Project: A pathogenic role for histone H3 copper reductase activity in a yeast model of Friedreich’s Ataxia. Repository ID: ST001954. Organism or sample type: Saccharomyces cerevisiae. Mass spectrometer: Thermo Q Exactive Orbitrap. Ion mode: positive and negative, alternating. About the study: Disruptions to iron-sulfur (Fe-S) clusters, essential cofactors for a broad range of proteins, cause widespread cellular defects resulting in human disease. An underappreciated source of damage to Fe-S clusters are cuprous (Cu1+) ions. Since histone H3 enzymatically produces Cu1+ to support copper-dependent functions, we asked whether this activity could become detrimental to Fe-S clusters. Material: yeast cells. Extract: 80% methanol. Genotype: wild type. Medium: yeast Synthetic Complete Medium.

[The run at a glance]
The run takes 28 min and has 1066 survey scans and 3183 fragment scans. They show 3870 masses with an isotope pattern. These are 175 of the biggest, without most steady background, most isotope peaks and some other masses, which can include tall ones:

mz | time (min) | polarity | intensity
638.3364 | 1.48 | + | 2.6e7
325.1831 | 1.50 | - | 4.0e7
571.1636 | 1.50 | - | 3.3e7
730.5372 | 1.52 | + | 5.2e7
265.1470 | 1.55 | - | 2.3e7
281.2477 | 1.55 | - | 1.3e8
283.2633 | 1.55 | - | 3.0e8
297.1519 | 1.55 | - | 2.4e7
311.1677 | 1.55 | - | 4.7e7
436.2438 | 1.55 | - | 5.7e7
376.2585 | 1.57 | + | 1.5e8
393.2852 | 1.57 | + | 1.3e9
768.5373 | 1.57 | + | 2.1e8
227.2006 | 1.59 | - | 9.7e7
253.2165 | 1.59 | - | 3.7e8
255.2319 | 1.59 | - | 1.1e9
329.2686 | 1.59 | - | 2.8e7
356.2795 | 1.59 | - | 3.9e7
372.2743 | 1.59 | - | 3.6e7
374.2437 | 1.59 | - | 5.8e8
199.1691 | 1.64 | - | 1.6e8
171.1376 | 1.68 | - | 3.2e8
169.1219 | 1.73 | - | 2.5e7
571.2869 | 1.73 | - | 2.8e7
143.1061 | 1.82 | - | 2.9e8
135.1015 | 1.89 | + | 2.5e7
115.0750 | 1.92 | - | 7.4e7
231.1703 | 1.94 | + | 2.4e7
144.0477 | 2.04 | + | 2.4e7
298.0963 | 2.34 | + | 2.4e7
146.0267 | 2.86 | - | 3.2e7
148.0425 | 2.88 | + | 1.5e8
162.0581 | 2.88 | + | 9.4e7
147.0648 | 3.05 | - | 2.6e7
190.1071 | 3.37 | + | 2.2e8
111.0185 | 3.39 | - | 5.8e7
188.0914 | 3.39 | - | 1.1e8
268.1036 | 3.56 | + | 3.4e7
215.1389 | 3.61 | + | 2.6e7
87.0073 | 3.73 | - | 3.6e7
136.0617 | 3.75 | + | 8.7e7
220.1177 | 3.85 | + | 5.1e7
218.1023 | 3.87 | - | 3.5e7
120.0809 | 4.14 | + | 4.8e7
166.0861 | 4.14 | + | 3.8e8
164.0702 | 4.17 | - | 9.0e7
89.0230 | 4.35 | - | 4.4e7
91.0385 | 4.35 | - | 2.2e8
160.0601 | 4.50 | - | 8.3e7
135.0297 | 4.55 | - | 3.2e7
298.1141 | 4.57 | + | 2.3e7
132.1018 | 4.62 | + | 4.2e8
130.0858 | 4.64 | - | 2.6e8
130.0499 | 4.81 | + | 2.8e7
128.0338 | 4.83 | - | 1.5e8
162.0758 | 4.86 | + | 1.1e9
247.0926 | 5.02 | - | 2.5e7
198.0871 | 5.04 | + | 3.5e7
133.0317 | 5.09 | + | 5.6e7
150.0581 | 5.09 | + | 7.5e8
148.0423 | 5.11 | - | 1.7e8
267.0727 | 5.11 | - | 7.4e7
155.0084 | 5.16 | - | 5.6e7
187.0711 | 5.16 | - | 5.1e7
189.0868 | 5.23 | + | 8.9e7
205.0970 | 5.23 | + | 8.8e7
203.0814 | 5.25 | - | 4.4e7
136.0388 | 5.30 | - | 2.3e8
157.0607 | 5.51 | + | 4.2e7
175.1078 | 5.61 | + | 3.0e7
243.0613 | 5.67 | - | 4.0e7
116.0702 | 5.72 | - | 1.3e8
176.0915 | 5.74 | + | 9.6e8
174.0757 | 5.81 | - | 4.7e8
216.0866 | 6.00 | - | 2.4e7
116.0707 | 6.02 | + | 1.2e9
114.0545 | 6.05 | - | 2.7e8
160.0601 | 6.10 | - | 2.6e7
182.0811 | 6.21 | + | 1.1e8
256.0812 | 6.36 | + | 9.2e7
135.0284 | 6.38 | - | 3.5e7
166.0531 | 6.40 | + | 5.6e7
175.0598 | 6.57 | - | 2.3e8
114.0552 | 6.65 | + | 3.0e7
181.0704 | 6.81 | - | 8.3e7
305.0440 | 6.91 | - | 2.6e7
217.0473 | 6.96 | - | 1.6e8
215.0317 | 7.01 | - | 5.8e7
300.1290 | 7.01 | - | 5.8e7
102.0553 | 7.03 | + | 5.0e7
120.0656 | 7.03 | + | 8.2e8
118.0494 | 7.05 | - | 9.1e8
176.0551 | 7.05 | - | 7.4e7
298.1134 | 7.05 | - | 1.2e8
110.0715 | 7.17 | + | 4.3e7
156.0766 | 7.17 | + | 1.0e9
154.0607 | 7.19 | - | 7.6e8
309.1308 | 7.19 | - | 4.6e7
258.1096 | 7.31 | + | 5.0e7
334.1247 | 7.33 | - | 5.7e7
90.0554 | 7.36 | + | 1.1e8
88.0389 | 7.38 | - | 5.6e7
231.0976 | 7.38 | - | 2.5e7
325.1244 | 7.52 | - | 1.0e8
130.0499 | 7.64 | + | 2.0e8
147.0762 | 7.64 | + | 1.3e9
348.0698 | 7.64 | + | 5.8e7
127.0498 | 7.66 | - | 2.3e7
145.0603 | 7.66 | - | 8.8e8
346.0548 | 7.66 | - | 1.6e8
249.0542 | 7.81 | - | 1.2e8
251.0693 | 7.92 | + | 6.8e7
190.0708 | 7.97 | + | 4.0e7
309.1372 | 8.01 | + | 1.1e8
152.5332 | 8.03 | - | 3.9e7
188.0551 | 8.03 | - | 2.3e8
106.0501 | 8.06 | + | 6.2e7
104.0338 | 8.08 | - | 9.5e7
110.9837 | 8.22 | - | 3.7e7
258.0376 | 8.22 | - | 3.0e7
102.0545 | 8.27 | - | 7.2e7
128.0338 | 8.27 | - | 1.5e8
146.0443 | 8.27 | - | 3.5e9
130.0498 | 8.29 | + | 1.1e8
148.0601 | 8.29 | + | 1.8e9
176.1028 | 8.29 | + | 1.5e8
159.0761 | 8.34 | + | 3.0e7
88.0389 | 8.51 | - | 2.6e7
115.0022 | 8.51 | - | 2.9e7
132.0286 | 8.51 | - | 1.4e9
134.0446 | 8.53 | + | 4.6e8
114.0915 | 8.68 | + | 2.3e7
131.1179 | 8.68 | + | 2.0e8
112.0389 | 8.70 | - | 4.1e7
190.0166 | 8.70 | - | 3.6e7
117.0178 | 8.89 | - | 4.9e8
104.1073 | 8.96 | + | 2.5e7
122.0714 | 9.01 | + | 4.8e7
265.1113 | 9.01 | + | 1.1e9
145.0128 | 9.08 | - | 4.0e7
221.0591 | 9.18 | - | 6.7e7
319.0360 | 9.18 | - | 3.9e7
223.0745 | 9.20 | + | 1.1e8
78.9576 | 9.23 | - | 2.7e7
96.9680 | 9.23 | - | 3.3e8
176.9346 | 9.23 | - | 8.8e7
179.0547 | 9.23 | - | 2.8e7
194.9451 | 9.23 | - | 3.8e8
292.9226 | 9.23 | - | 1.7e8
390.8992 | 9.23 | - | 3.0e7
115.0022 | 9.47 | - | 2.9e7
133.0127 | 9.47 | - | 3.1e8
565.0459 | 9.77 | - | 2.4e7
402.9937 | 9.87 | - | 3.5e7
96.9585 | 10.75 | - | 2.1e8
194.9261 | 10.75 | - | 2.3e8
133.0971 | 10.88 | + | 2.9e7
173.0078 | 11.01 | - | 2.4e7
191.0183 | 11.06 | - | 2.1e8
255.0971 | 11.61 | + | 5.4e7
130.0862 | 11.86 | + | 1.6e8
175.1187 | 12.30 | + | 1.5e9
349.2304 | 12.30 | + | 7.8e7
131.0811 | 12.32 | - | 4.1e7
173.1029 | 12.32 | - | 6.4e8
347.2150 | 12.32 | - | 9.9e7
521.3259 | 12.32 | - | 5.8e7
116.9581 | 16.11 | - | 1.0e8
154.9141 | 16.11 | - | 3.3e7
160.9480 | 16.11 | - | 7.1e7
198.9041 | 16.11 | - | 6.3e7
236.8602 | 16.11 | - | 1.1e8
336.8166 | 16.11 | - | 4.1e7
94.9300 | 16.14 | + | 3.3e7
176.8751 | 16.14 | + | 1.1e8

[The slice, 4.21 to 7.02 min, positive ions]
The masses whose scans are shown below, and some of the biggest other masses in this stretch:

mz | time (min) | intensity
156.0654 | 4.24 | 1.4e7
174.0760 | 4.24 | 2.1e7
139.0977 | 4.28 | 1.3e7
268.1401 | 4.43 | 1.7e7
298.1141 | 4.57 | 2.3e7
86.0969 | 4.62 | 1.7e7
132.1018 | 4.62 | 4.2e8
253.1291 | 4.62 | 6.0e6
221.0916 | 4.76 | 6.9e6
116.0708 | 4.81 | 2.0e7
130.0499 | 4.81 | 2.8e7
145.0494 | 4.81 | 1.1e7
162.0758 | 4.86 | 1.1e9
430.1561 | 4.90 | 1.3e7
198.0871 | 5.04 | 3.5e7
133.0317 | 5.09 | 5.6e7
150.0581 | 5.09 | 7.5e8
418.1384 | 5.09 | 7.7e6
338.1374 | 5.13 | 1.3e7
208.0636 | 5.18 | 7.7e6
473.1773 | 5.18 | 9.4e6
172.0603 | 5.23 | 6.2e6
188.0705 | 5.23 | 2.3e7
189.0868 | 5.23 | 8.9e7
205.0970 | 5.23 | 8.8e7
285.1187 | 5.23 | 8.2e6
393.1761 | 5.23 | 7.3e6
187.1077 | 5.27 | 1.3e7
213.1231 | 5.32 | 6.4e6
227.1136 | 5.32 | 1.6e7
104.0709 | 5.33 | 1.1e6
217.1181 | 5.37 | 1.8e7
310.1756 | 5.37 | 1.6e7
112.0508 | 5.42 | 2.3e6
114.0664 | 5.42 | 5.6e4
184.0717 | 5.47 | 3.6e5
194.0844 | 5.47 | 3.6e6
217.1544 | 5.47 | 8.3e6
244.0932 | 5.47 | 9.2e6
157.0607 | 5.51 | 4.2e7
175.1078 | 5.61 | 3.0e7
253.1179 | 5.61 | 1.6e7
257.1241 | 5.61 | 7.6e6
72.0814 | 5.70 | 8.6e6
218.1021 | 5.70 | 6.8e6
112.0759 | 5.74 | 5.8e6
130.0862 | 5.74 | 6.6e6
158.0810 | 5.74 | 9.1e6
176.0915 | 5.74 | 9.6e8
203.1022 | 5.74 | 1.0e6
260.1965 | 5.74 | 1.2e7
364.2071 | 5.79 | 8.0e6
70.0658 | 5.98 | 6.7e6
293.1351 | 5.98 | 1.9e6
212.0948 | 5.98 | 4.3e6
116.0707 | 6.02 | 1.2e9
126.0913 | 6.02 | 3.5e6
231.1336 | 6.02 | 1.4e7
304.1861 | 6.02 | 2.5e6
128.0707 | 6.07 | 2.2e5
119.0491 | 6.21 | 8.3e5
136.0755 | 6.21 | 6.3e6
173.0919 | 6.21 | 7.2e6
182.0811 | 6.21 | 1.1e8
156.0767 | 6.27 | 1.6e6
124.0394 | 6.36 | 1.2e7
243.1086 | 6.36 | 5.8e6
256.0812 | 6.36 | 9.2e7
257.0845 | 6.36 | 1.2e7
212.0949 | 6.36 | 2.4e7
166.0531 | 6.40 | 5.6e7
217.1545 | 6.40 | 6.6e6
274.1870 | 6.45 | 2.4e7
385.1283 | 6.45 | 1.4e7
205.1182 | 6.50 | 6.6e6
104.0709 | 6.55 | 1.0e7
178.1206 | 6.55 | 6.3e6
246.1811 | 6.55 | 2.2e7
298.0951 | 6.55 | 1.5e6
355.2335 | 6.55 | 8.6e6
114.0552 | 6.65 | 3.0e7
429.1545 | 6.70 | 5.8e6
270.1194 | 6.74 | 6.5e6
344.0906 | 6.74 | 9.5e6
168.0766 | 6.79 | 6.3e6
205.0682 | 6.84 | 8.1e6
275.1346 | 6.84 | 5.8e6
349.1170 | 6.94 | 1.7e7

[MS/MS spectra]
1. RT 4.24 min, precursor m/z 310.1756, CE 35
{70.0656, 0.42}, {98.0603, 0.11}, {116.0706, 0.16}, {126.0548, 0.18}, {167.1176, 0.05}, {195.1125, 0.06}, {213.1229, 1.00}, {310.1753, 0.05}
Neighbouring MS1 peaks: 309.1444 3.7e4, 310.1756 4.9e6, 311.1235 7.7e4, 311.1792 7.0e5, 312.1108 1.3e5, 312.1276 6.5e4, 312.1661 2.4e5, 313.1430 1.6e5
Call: Ion C15H24N3O4+, likely [M+H]+ of C15H23N3O4; structure open. (p = 0.99).
Peaks:
- m/z 70.0656 C4H8N+
- m/z 98.0603 C5H8NO+
- m/z 116.0706 C5H10NO2+
- m/z 126.0548 C6H8NO2+
- m/z 167.1176 C9H15N2O+
- m/z 195.1125 C10H15N2O2+
- m/z 213.1229 C10H17N2O3+ (C5H7NO lost)
- m/z 310.1753 C15H24N3O4+ (precursor)
Structure candidates for C15H23N3O4 [M+H]+, most likely first:
- Pro-Pro-Pro, O=C(O)C1CCCN1C(=O)C1CCCN1C(=O)C1CCCN1, p=59%
- none of these, p=41%

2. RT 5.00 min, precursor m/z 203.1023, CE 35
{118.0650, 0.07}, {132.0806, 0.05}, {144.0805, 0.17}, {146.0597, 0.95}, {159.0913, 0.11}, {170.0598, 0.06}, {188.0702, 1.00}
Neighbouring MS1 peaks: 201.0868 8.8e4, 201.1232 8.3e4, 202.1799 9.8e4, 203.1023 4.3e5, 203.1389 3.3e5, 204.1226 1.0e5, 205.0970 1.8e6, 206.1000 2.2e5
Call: Tentative composition C8H15N2O4+. This ion alone may not settle the call. Some main peaks are unassigned, so the spectrum may be mixed.

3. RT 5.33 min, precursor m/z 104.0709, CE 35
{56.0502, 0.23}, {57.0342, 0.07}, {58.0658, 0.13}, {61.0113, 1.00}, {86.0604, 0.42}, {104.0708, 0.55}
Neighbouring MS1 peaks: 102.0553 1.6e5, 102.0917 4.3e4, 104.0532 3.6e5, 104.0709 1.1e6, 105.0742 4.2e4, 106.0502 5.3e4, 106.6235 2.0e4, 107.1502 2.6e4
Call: Ion C4H10NO2+, likely [M+H]+ of C4H9NO2; structure open.

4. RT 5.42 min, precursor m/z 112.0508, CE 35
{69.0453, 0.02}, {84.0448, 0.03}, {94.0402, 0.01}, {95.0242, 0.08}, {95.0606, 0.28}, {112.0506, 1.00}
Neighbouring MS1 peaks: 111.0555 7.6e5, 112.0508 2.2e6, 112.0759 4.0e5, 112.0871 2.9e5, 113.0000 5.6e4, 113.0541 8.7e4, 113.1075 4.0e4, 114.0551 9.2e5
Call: The ion is C4H6N3O+.

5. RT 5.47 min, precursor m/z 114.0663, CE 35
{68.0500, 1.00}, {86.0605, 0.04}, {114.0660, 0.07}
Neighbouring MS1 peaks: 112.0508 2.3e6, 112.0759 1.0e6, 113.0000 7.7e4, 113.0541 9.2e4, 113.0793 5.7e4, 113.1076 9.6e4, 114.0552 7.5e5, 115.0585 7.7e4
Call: Ion C4H8N3O+, likely [M+H]+ of C4H7N3O; structure open. The spectrum may be mixed.

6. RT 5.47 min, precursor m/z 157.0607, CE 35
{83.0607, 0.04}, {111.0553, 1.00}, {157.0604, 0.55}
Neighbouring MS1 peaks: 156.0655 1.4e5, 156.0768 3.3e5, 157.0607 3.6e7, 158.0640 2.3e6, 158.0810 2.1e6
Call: Likely O=C(O)C(O)Cc1c[nH]cn1 (C6H8N2O3, [M+H]+). (p = 0.79).
Peaks:
- m/z 83.0607 C4H7N2+ (piece *Cc1c[nH]cn1)
- m/z 111.0553 C5H7N2O+ (CH2O2 lost)
- m/z 157.0604 C6H9N2O3+ (precursor)
Structure candidates for C6H8N2O3 [M+H]+, most likely first:
- O=C(O)C(O)Cc1c[nH]cn1, p=79%
- none of these, p=21%

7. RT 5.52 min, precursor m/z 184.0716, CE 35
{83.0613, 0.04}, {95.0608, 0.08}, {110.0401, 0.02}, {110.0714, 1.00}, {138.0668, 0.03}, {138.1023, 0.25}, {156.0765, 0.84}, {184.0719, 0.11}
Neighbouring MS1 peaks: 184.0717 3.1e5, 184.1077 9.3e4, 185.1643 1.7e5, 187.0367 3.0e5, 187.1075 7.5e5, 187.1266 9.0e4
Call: Likely 2-formamido-3-(1H-imidazol-5-yl)propanoic acid, O=CNC(Cc1cnc[nH]1)C(=O)O (C7H9N3O3, [M+H]+). (p = 0.73).
Peaks:
- m/z 83.0613 C4H7N2+ (piece *Cc1cnc[nH]1)
- m/z 95.0608 C5H7N2+ (C2H3NO3 lost)
- m/z 110.0714 C5H8N3+ histidine immonium
- m/z 156.0765 C6H10N3O2+ (CO lost)
- m/z 184.0719 C7H10N3O3+ (precursor)
Structure candidates for C7H9N3O3 [M+H]+, most likely first:
- 2-formamido-3-(1H-imidazol-5-yl)propanoic acid, O=CNC(Cc1cnc[nH]1)C(=O)O, p=73%
- none of these, p=27%

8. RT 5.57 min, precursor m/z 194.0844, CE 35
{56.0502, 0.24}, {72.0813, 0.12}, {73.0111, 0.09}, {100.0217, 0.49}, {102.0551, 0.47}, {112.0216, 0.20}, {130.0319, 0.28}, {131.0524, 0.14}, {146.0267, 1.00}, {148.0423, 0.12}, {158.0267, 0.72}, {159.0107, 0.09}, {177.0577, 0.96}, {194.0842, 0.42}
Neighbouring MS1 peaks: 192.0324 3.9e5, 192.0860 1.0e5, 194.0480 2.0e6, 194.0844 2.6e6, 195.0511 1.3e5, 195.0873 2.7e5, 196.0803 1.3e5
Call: Tentative composition C7H16NO3S+. (p = 0.85).
Peaks:
- m/z 56.0502 C3H6N+
- m/z 72.0813 C4H10N+
- m/z 73.0111 C3H5S+
- m/z 100.0217 C4H6NS+
- m/z 102.0551 C4H8NO2+ (C3H8OS lost)
- m/z 112.0216 C5H6NS+
- m/z 130.0319 C5H8NOS+
- m/z 131.0524 C6H11OS+ (CH5NO2 lost)
- m/z 146.0267 C5H8NO2S+
- m/z 148.0423 C5H10NO2S+ (C2H6O lost)
- m/z 177.0577 C7H13O3S+ (NH3 lost)
- m/z 194.0842 C7H16NO3S+ (precursor)
Structure candidates for C7H15NO3S [M+H]+, most likely first:
- 2-amino-4-(ethoxymethylsulfanyl)butanoic acid, CCOCSCCC(N)C(=O)O, p=20%
- 4-amino-2-(1-hydroxypropan-2-ylsulfanyl)butanoic acid, CC(CO)SC(CCN)C(=O)O, p=6%
- none of these, p=74%

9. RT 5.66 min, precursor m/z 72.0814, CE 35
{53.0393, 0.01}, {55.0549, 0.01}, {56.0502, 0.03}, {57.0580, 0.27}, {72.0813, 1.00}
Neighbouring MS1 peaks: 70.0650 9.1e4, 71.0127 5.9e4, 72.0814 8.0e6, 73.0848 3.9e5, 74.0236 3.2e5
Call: Ion C4H10N+, likely [M+H]+ of C4H9N; structure open. (p = 0.73).
Peaks:
- m/z 56.0502 C3H6N+ (CH4 lost)
- m/z 72.0813 C4H10N+ (precursor)

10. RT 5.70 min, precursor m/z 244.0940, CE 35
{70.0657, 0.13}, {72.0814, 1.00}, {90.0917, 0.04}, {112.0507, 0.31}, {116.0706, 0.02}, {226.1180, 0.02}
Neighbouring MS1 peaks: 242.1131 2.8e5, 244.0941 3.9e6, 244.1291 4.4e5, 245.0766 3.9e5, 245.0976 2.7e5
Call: [M+H]+ of C7H18NO6P; best candidate, uncertain: CN(C)CCOP(=O)(O)OCC(O)CO. (p = 0.51).
Peaks:
- m/z 70.0657 C4H8N+
- m/z 72.0814 C4H10N+
Structure candidates for C7H18NO6P [M+H]+, most likely first:
- CN(C)CCOP(=O)(O)OCC(O)CO, p=51%
- none of these, p=49%

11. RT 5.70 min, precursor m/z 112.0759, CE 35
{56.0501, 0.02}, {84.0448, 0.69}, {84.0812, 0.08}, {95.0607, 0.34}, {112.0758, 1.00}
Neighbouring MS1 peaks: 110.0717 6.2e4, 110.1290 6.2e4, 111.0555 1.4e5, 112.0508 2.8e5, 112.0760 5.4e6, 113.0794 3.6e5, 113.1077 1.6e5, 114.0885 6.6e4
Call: Ion C6H10NO+, likely [M+H]+ of C6H9NO; structure open. (p = 0.75).
Peaks:
- m/z 84.0448 C4H6NO+ (C2H4 lost)
- m/z 84.0812 C5H10N+ (CO lost)
- m/z 112.0758 C6H10NO+ (precursor)

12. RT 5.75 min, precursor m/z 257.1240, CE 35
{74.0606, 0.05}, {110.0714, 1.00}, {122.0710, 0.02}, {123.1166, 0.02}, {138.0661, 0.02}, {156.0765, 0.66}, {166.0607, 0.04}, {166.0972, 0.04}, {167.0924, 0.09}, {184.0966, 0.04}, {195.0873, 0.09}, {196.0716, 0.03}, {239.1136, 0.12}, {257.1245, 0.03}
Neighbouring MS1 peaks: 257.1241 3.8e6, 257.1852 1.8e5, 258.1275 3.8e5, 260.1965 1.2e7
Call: [M+H]+ of C10H16N4O4; probably Thr-His, CC(O)C(N)C(=O)NC(Cc1cnc[nH]1)C(=O)O or a near isomer. (p = 0.71).
Peaks:
- m/z 74.0606 C3H8NO+
- m/z 110.0714 C5H8N3+
- m/z 156.0765 C6H10N3O2+
- m/z 167.0924 C7H11N4O+ (C3H6O3 lost)
- m/z 184.0966 C9H14NO3+ (CH3N3O lost)
- m/z 195.0873 C8H11N4O2+ (C2H6O2 lost)
- m/z 239.1136 C10H15N4O3+ (H2O lost)
- m/z 257.1245 C10H17N4O4+ (precursor)

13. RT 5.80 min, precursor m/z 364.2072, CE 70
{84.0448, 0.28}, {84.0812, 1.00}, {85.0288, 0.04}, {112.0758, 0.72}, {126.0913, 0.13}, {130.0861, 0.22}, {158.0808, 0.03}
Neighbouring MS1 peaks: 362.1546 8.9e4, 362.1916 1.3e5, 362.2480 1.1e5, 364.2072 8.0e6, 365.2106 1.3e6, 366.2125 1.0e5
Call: Fragments with one fitting formula: 84.0812 C5H10N+, 84.0448 C4H6NO+. Commonly read as 84.0812 (lysine or pipecolate immonium), 84.0448 (glutamate or glutamine fragment), though other structures fit. Candidate ion formulas, none certain: C15H30N3O7+, score 0.48. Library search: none.

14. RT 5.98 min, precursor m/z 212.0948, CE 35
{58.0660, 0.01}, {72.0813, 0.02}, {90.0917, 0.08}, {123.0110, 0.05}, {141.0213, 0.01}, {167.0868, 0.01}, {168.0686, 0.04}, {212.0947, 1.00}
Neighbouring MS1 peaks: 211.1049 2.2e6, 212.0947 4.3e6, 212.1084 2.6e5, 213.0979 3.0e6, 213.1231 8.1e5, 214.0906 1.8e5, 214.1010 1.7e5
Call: Fragments with one fitting formula: 90.0917 C4H12NO+, 72.0813 C4H10N+, 58.0660 C3H8N+. Formula: undetermined. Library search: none.

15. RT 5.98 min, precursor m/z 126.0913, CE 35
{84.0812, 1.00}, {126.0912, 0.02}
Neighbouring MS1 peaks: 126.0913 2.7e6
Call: The ion is C7H12NO+. (p = 0.94).
Peaks:
- m/z 84.0812 C5H10N+ (C2H2O lost)
- m/z 126.0912 C7H12NO+ (precursor)

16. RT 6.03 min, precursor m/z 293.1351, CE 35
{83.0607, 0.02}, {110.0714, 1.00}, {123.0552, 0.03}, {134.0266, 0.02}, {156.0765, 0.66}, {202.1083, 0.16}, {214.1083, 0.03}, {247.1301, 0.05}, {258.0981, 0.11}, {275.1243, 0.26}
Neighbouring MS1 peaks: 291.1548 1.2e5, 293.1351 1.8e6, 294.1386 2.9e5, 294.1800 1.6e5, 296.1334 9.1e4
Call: [M+H]+ of C12H16N6O3; probably His-his, NC(Cc1c[nH]cn1)C(=O)NC(Cc1c[nH]cn1)C(=O)O or a near isomer. (p = 0.75). Likely class: Carboxylic acids and derivatives.
Peaks:
- m/z 110.0714 C5H8N3+
- m/z 156.0765 C6H10N3O2+
- m/z 202.1083 C10H12N5+ (C2H5NO3 lost)
- m/z 247.1301 C11H15N6O+ (CH2O2 lost)
- m/z 258.0981 C12H12N5O2+ (H2O + NH3 lost)
- m/z 275.1243 C12H15N6O2+ (H2O lost)

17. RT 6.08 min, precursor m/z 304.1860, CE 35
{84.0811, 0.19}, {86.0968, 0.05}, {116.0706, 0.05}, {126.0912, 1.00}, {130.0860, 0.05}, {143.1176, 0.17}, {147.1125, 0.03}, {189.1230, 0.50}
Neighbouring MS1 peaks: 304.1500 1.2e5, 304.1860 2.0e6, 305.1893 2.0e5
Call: Tentative composition C13H26N3O5+. (p = 0.78).
Peaks:
- m/z 84.0811 C5H10N+
- m/z 86.0968 C5H12N+
- m/z 116.0706 C5H10NO2+
- m/z 126.0912 C7H12NO+
- m/z 130.0860 C6H12NO2+
- m/z 143.1176 C7H15N2O+
- m/z 189.1230 C8H17N2O3+

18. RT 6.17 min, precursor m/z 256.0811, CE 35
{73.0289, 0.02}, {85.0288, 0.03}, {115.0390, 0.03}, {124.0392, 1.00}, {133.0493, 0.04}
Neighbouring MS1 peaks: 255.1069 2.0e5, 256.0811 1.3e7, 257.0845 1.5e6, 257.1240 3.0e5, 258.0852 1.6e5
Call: Likely ribosylnicotinic acid, O=C([O-])c1ccc[n+](C2OC(CO)C(O)C2O)c1 (C11H14NO6, [M]+). (p = 0.83). Likely class: Organooxygen compounds.
Peaks:
- m/z 124.0392 C6H6NO2+ (piece *[n+]1cccc(C(=O)[O-])c1)
- m/z 133.0493 C5H9O4+ (piece *C1OC(CO)C(O)C1O)
Structure candidates for C11H13NO6 [M]+, most likely first:
- ribosylnicotinic acid, O=C([O-])c1ccc[n+](C2OC(CO)C(O)C2O)c1, p=83%
- none of these, p=17%

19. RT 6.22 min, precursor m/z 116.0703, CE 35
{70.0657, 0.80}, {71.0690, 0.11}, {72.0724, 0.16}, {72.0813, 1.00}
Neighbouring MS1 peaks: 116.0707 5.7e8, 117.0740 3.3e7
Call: [M+H]+ of C5H9NO2; best candidate, uncertain: Proline, O=C(O)C1CCCN1. (p = 0.61).
Peaks:
- m/z 70.0657 C4H8N+ (CH2O2 lost)
- m/z 72.0813 C4H10N+ (CO2 lost)
Structure candidates for C5H9NO2 [M+H]+, most likely first:
- Proline, O=C(O)C1CCCN1, p=61%
- 2-imino-3-methylbutanoic acid, CC(C)C(=N)C(=O)O, p=5%
- 2-iminopentanoic acid, CCCC(=N)C(=O)O, p=4%
- none of these, p=30%

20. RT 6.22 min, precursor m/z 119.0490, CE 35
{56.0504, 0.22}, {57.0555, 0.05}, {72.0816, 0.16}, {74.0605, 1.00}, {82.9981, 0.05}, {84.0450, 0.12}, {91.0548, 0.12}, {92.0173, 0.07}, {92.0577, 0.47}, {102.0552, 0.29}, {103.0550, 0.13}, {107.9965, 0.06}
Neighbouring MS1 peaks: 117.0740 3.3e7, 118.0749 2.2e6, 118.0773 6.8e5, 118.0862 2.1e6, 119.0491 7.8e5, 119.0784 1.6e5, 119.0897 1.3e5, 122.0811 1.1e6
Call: The ion is C8H7O+. This ion alone may not settle the call. Some main peaks are unassigned, so the spectrum may be mixed.

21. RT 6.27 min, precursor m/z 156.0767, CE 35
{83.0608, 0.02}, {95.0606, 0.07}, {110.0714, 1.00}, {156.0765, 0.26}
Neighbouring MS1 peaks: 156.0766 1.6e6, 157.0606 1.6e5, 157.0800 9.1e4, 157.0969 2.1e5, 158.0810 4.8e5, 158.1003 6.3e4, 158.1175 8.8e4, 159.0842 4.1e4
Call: [M+H]+ of C6H9N3O2; probably histidine, NC(Cc1c[nH]cn1)C(=O)O or a near isomer. (p = 0.78).
Peaks:
- m/z 95.0606 C5H7N2+ (CH3NO2 lost)
- m/z 110.0714 C5H8N3+ (CH2O2 lost)
- m/z 156.0765 C6H10N3O2+ (precursor)
Structure candidates for C6H9N3O2 [M+H]+, most likely first:
- histidine, NC(Cc1c[nH]cn1)C(=O)O, p=45%
- none of these, p=55%

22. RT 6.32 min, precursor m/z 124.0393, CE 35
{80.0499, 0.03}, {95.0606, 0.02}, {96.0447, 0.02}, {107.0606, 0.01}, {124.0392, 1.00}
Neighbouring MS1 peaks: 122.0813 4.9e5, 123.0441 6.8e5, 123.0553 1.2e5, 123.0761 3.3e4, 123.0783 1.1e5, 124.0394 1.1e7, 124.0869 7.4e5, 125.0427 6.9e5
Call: Comes out with scan 18, which has this ion among its fragments, so it may be a piece formed before the scan. Going by this scan only: [M+H]+ of C6H5NO2; best candidate, uncertain: nicotinic acid, O=C(O)c1cccnc1. (p = 0.67).
Peaks:
- m/z 80.0499 C5H6N+ (CO2 lost)
- m/z 96.0447 C5H6NO+ (CO lost)
- m/z 124.0392 C6H6NO2+ (precursor)
Structure candidates for C6H5NO2 [M+H]+, most likely first:
- nicotinic acid, O=C(O)c1cccnc1, p=67%
- Isonicotinic acid, O=C(O)c1ccncc1, p=16%
- 1H-azepine-2,5-dione, O=c1cc[nH]c(=O)cc1, p=3%
- none of these, p=14%

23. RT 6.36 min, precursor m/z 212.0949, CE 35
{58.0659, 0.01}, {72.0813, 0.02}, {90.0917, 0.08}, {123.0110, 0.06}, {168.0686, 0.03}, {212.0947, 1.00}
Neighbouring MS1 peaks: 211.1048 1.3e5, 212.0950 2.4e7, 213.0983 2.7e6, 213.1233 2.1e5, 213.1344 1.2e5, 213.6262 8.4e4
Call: The ion is C7H18NO4S+. (p = 1.00). Likely class: Organic sulfonic acids and derivatives.
Peaks:
- m/z 58.0659 C3H8N+
- m/z 72.0813 C4H10N+
- m/z 90.0917 C4H12NO+
- m/z 123.0110 C3H7O3S+ (C4H11NO lost)
- m/z 168.0686 C5H14NO3S+ (C2H4O lost)
- m/z 212.0947 C7H18NO4S+ (precursor)

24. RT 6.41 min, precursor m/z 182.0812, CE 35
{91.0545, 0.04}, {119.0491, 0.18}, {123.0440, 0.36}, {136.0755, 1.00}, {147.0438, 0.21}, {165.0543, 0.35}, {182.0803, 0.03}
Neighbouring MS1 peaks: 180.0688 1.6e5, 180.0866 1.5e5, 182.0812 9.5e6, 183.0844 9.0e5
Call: Putatively Tyrosine (C9H11NO3, [M+H]+): NC(Cc1ccc(O)cc1)C(=O)O Stereochemistry is not determined.
Peaks:
- m/z 91.0545 C7H7+ (C2H5NO3 lost)
- m/z 119.0491 C8H7O+ (CH5NO2 lost)
- m/z 123.0440 C7H7O2+ (C2H5NO lost)
- m/z 136.0755 C8H10NO+ (CH2O2 lost)
- m/z 147.0438 C9H7O2+ (H2O + NH3 lost)
- m/z 165.0543 C9H9O3+ (NH3 lost)
- m/z 182.0803 C9H12NO3+ (precursor)

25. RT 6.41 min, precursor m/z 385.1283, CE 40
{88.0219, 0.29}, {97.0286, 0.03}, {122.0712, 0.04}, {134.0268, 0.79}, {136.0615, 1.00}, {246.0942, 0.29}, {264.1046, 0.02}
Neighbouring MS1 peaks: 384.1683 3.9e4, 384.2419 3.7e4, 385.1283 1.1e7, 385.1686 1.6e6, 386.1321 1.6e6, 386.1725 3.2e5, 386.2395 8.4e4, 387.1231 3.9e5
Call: Likely S-adenosylhomocysteine, Nc1ncnc2c1ncn2C1OC(CSCCC(N)C(=O)O)C(O)C1O (C14H20N6O5S, [M+H]+). (p = 0.90).
Peaks:
- m/z 88.0219 C3H6NS+
- m/z 122.0712 C6H8N3+
- m/z 134.0268 C4H8NO2S+ (piece *SCCC(N)C(=O)O)
Structure candidates for C14H20N6O5S [M+H]+, most likely first:
- S-adenosylhomocysteine, Nc1ncnc2c1ncn2C1OC(CSCCC(N)C(=O)O)C(O)C1O, p=90%
- none of these, p=10%

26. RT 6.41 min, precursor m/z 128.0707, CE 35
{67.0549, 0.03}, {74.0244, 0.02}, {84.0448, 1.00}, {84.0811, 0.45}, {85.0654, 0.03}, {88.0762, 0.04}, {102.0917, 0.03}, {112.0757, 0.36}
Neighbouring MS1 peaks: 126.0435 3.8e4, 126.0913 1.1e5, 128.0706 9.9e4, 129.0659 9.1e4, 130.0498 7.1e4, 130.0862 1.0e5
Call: Tentative composition C6H10NO2+. (p = 0.78).
Peaks:
- m/z 84.0448 C4H6NO+ (C2H4O lost)
- m/z 84.0811 C5H10N+ (CO2 lost)

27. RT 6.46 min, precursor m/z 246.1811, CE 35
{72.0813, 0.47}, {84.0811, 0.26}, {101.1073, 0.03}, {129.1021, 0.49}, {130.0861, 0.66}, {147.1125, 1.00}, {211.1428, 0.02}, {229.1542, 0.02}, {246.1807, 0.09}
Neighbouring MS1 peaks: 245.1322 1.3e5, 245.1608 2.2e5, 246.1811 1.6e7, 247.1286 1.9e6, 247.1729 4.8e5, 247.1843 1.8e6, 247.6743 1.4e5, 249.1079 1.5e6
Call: Tentatively Valyllysine, CC(C)C(N)C(=O)NC(CCCCN)C(=O)O or a related isomer (C11H23N3O3, [M+H]+). (p = 0.62).
Peaks:
- m/z 72.0813 C4H10N+
- m/z 84.0811 C5H10N+
- m/z 129.1021 C6H13N2O+
- m/z 130.0861 C6H12NO2+
- m/z 147.1125 C6H15N2O2+ (C5H9NO lost)
- m/z 246.1807 C11H24N3O3+ (precursor)

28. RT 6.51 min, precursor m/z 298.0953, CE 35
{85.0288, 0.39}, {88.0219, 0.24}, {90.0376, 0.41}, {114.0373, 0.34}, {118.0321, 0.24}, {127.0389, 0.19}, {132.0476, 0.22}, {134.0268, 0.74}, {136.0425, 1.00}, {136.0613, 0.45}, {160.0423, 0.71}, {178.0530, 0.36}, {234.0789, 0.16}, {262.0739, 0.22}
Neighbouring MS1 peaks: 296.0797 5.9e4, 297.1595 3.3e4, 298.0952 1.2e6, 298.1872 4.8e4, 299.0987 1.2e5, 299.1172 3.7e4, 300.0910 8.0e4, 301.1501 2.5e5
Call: Ion C10H20NO7S+, likely [M+H]+ of C10H19NO7S; structure open. (p = 0.99).
Peaks:
- m/z 85.0288 C4H5O2+
- m/z 88.0219 C3H6NS+
- m/z 90.0376 C3H8NS+
- m/z 114.0373 C5H8NS+
- m/z 118.0321 C4H8NOS+
- m/z 127.0389 C6H7O3+
- m/z 132.0476 C5H10NOS+
- m/z 134.0268 C4H8NO2S+
- m/z 136.0425 C4H10NO2S+
- m/z 136.0613 C4H10NO4+
- m/z 160.0423 C6H10NO2S+
- m/z 178.0530 C6H12NO3S+
- m/z 234.0789 C9H16NO4S+ (CH2O2 + H2O lost)
- m/z 262.0739 C10H16NO5S+ (2 H2O lost)
Structure candidates for C10H19NO7S [M+H]+, most likely first:
- O=C(O)C(CCS)NC1OC(CO)C(O)C(O)C1O (in silico), p=19%
- O=CC(NC(CCS)C(=O)O)C(O)C(O)C(O)CO (in silico), p=3%
- none of these, p=78%

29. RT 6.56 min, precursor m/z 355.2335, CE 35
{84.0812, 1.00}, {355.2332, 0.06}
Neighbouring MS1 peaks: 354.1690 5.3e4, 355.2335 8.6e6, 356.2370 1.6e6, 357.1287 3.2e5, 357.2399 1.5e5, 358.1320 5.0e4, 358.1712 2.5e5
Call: Tentative composition C17H31N4O4+. (p = 0.72).
Peaks:
- m/z 84.0812 C5H10N+
- m/z 355.2332 C17H31N4O4+ (precursor)

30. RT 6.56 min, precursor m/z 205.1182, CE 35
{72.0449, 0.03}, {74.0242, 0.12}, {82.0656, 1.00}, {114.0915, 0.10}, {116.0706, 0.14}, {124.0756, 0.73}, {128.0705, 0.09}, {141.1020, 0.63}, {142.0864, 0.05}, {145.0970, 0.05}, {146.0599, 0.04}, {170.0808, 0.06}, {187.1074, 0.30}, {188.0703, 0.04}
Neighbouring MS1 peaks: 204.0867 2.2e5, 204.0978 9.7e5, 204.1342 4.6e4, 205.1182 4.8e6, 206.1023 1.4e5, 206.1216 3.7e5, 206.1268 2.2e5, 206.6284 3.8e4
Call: Ion C8H17N2O4+, likely [M+H]+ of C8H16N2O4; structure open. (p = 0.99).
Peaks:
- m/z 74.0242 C2H4NO2+
- m/z 82.0656 C5H8N+
- m/z 114.0915 C6H12NO+ (C2H5NO3 lost)
- m/z 116.0706 C5H10NO2+ (C3H7NO2 lost)
- m/z 124.0756 C7H10NO+
- m/z 128.0705 C6H10NO2+ (C2H7NO2 lost)
- m/z 141.1020 C7H13N2O+ (CH2O2 + H2O lost)
- m/z 142.0864 C7H12NO2+ (CH5NO2 lost)
- m/z 145.0970 C6H13N2O2+ (C2H4O2 lost)
- m/z 170.0808 C8H12NO3+ (H2O + NH3 lost)
- m/z 187.1074 C8H15N2O3+ (H2O lost)
Structure candidates for C8H16N2O4 [M+H]+, most likely first:
- CC(=O)NCCC(O)CC(N)C(=O)O (in silico), p=16%
- N6-Acetyl-5S-hydroxy-lysine, CC(=O)NCC(O)CCC(N)C(=O)O, p=10%
- none of these, p=74%

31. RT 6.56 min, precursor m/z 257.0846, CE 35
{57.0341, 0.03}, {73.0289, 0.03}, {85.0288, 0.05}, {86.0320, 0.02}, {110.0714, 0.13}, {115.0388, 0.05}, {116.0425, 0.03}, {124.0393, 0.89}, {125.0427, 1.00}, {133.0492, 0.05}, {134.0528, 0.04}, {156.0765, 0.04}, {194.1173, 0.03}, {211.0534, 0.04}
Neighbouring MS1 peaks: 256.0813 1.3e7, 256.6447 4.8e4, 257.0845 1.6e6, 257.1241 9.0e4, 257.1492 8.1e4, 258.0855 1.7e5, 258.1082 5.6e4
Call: The ion is C11H14NO6+. What was isolated is the M+1 isotope of that ion. (p = 0.92)

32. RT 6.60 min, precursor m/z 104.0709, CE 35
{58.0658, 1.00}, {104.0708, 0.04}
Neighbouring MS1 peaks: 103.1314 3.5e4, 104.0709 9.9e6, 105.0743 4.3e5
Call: Ion C4H10NO2+, likely [M+H]+ of C4H9NO2; structure open. (p = 0.97).
Peaks:
- m/z 58.0658 C3H8N+ (CH2O2 lost)
- m/z 104.0708 C4H10NO2+ (precursor)
Structure candidates for C4H9NO2 [M+H]+, most likely first:
- 2-aminobutyric acid, CCC(N)C(=O)O, p=8%
- 3-aminoisobutanoic acid, CC(CN)C(=O)O, p=5%
- N-Methyl-alanine, CNC(C)C(=O)O, p=4%
- none of these, p=83%

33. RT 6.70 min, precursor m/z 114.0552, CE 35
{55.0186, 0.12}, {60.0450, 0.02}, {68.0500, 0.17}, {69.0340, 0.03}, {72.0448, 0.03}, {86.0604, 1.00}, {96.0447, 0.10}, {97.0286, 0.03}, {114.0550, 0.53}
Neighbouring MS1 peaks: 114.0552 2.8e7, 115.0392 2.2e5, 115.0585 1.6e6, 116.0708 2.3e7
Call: The ion is C5H8NO2+. (p = 1.00).
Peaks:
- m/z 55.0186 C3H3O+ (C2H5NO lost)
- m/z 68.0500 C4H6N+ (CH2O2 lost)
- m/z 86.0604 C4H8NO+ (CO lost)
- m/z 96.0447 C5H6NO+ (H2O lost)
- m/z 114.0550 C5H8NO2+ (precursor)
Structure candidates, most likely first:
- 5-aminolevulinic acid, NCC(=O)CCC(=O)O as [M+H-H2O]+, p=22%
- N=C1CCCC(=O)O1 as [M+H]+ (in silico), p=8%
- Glutarimide, O=C1CCCC(=O)N1 as [M+H]+, p=7%
- none of these, p=63%

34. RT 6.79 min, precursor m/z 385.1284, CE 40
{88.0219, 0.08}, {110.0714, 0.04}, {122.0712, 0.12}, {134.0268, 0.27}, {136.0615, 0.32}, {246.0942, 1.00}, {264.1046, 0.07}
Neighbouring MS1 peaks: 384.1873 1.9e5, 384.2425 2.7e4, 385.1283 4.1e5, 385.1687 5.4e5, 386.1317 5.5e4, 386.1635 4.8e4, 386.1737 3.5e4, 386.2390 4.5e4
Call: Likely S-adenosylhomocysteine, Nc1ncnc2c1ncn2C1OC(CSCCC(N)C(=O)O)C(O)C1O (C14H20N6O5S, [M+H]+). (p = 0.75) The spectrum may be mixed.
Peaks:
- m/z 88.0219 C3H6NS+
- m/z 110.0714 C5H8N3+
- m/z 122.0712 C6H8N3+
- m/z 134.0268 C4H8NO2S+ (piece *SCCC(N)C(=O)O)
Structure candidates for C14H20N6O5S [M+H]+, most likely first:
- S-adenosylhomocysteine, Nc1ncnc2c1ncn2C1OC(CSCCC(N)C(=O)O)C(O)C1O, p=75%
- Nc1ccnc2c1nnn2C1OC(CSCCC(N)C(=O)O)C(O)C1O, p=7%
- none of these, p=18%

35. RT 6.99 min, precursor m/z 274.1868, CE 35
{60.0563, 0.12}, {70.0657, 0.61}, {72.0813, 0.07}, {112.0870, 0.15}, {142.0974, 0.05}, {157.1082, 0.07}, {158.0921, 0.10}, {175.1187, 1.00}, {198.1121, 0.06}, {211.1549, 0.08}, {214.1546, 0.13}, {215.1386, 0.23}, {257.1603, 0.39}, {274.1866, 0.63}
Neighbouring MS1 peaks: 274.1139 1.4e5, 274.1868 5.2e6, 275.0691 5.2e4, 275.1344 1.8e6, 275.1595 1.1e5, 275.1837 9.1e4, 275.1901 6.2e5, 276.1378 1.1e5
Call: Ion C11H24N5O3+, likely [M+H]+ of C11H23N5O3; structure open. (p = 0.97).
Peaks:
- m/z 70.0657 C4H8N+
- m/z 72.0813 C4H10N+
- m/z 112.0870 C5H10N3+
- m/z 142.0974 C6H12N3O+
- m/z 157.1082 C6H13N4O+
- m/z 158.0921 C6H12N3O2+
- m/z 175.1187 C6H15N4O2+ (C5H9NO lost)
- m/z 211.1549 C10H19N4O+ (CH5NO2 lost)
- m/z 214.1546 C10H20N3O2+ (CH4N2O lost)
- m/z 215.1386 C10H19N2O3+ (CH5N3 lost)
- m/z 257.1603 C11H21N4O3+ (NH3 lost)
- m/z 274.1866 C11H24N5O3+ (precursor)
Structure candidates for C11H23N5O3 [M+H]+, most likely first:
- Arg-Val, CC(C)C(NC(=O)C(N)CCCNC(=N)N)C(=O)O, p=20%
- none of these, p=80%

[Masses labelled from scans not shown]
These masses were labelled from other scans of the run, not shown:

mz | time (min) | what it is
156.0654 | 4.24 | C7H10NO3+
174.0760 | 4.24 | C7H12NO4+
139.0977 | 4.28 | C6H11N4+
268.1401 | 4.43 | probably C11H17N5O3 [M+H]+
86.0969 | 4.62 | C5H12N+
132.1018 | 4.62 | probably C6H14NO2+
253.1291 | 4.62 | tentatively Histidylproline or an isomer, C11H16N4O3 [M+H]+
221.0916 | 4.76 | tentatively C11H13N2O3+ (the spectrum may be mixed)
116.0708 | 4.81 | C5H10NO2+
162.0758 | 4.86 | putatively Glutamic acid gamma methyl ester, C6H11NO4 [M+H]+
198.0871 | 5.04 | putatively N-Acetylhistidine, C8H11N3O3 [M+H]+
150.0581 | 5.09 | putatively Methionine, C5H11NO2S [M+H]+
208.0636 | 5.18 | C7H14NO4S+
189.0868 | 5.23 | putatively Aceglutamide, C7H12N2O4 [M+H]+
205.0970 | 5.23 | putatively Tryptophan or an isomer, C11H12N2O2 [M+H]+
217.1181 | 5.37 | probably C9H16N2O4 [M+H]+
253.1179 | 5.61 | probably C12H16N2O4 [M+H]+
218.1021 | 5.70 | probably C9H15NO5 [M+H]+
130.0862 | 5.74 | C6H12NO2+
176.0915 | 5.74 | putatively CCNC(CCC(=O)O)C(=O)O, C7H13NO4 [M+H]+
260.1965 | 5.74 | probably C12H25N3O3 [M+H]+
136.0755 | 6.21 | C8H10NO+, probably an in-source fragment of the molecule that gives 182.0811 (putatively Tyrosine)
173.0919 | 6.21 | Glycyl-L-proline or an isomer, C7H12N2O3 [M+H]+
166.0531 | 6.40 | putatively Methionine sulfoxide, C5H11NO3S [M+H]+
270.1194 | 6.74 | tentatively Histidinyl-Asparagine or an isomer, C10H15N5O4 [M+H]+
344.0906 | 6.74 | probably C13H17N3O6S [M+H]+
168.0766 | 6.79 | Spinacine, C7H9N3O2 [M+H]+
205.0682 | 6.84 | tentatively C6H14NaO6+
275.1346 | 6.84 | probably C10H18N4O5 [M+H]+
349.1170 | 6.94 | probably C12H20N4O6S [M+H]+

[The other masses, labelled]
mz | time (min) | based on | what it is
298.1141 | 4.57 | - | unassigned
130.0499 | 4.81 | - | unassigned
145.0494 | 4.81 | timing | probably [M+H-NH3]+ of the molecule that gives 162.0758 (putatively Glutamic acid gamma methyl ester)
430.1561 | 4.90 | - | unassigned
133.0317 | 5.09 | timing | probably [M+H-NH3]+ of the molecule that gives 150.0581 (putatively Methionine)
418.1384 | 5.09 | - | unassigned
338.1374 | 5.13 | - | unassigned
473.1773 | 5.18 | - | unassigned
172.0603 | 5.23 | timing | probably [M+H-NH3]+ of the molecule that gives 189.0868 (putatively Aceglutamide)
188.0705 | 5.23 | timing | probably [M+H-NH3]+ of the molecule that gives 205.0970 (putatively Tryptophan or an isomer)
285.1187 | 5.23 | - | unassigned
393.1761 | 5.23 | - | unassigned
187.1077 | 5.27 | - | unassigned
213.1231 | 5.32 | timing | probably an in-source fragment of the molecule that gives 310.1756 (C15H23N3O4)
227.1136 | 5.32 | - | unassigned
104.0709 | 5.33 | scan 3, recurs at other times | probably C4H9NO2 [M+H]+ (perhaps background, or a peak's tail)
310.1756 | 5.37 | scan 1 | probably C15H23N3O4 [M+H]+
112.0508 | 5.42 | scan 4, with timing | C4H6N3O+, probably an in-source fragment of the molecule that gives 244.0932 (tentatively CN(C)CCOP(=O)(O)OCC(O)CO)
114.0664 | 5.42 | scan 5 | probably C4H7N3O [M+H]+ (the spectrum may be mixed)
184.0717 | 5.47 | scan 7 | likely 2-formamido-3-(1H-imidazol-5-yl)propanoic acid, C7H9N3O3 [M+H]+
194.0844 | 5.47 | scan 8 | tentatively C7H16NO3S+
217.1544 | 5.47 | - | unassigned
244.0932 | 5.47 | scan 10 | tentatively CN(C)CCOP(=O)(O)OCC(O)CO, C7H18NO6P [M+H]+
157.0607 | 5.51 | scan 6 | likely O=C(O)C(O)Cc1c[nH]cn1, C6H8N2O3 [M+H]+
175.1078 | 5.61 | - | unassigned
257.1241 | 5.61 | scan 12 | likely Thr-His or an isomer, C10H16N4O4 [M+H]+
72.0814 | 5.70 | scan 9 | probably C4H9N [M+H]+
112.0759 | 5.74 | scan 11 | probably C6H9NO [M+H]+
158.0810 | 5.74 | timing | probably [M+H-H2O]+ of the molecule that gives 176.0915 (putatively CCNC(CCC(=O)O)C(=O)O)
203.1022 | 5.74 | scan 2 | tentatively C8H15N2O4+ (the spectrum may be mixed)
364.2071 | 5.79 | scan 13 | unassigned
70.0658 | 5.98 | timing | probably an in-source fragment of the molecule that gives 116.0707 (tentatively Proline)
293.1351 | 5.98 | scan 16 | likely His-his or an isomer, C12H16N6O3 [M+H]+
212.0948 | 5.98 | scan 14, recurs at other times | unassigned (perhaps background, or a peak's tail)
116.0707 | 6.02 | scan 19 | tentatively Proline, C5H9NO2 [M+H]+
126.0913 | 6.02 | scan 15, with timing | C7H12NO+, probably an in-source fragment of the molecule that gives 304.1861 (tentatively C13H26N3O5+)
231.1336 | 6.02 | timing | probably [2M+H]+ of the molecule that gives 116.0707 (tentatively Proline)
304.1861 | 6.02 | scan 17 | tentatively C13H26N3O5+
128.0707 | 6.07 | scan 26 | tentatively C6H10NO2+
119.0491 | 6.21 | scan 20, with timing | C8H7O+, probably an in-source fragment of the molecule that gives 182.0811 (putatively Tyrosine)
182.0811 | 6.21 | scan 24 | putatively Tyrosine, C9H11NO3 [M+H]+
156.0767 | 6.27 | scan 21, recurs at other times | likely histidine or an isomer, C6H9N3O2 [M+H]+ (perhaps background, or a peak's tail)
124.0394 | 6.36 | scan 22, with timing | tentatively nicotinic acid, C6H5NO2 [M+H]+, though it may just be an in-source fragment of the molecule that gives 256.0812 (likely ribosylnicotinic acid)
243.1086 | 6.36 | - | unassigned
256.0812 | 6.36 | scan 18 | likely ribosylnicotinic acid, C11H14NO6 [M]+
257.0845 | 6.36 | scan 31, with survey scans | probably an isotope peak of 256.0812
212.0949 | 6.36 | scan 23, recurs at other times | C7H18NO4S+ (perhaps background, or a peak's tail)
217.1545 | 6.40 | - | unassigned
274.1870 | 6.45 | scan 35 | probably C11H23N5O3 [M+H]+
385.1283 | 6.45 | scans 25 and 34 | likely S-adenosylhomocysteine, C14H20N6O5S [M+H]+
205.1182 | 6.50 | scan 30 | probably C8H16N2O4 [M+H]+
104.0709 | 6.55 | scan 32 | probably C4H9NO2 [M+H]+
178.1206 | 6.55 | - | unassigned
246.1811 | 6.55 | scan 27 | tentatively Valyllysine or an isomer, C11H23N3O3 [M+H]+
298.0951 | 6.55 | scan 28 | probably C10H19NO7S [M+H]+
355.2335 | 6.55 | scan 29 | tentatively C17H31N4O4+
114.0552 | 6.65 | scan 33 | C5H8NO2+
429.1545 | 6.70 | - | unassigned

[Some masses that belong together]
- At 4.86 min, 2 masses probably come from one molecule, putatively Glutamic acid gamma methyl ester (C6H11NO4): 162.0758 [M+H]+ and 145.0494 [M+H-NH3]+.
- At 5.09 min, 2 masses probably come from one molecule, putatively Methionine (C5H11NO2S): 150.0581 [M+H]+ and 133.0317 [M+H-NH3]+.
- At 5.23 min, 2 masses probably come from one molecule, putatively Aceglutamide (C7H12N2O4): 189.0868 [M+H]+ and 172.0603 [M+H-NH3]+.
- At 5.23 min, 2 masses probably come from one molecule, putatively Tryptophan or an isomer (C11H12N2O2): 205.0970 [M+H]+ and 188.0705 [M+H-NH3]+.
- At 5.37 min, 2 masses probably come from one molecule, C15H23N3O4: 310.1756 [M+H]+ and 213.1231 fragment.
- At 5.47 min, 2 masses probably come from one molecule, tentatively CN(C)CCOP(=O)(O)OCC(O)CO (C7H18NO6P): 244.0932 [M+H]+ and 112.0508 fragment.
- At 5.74 min, 2 masses probably come from one molecule, putatively CCNC(CCC(=O)O)C(=O)O (C7H13NO4): 176.0915 [M+H]+ and 158.0810 [M+H-H2O]+.
- At 6.02 min, 3 masses probably come from one molecule, tentatively Proline (C5H9NO2): 116.0707 [M+H]+, 231.1336 [2M+H]+ and 70.0658 fragment.
- At 6.21 min, 3 masses probably come from one molecule, putatively Tyrosine (C9H11NO3): 182.0811 [M+H]+, 119.0491 fragment and 136.0755 fragment.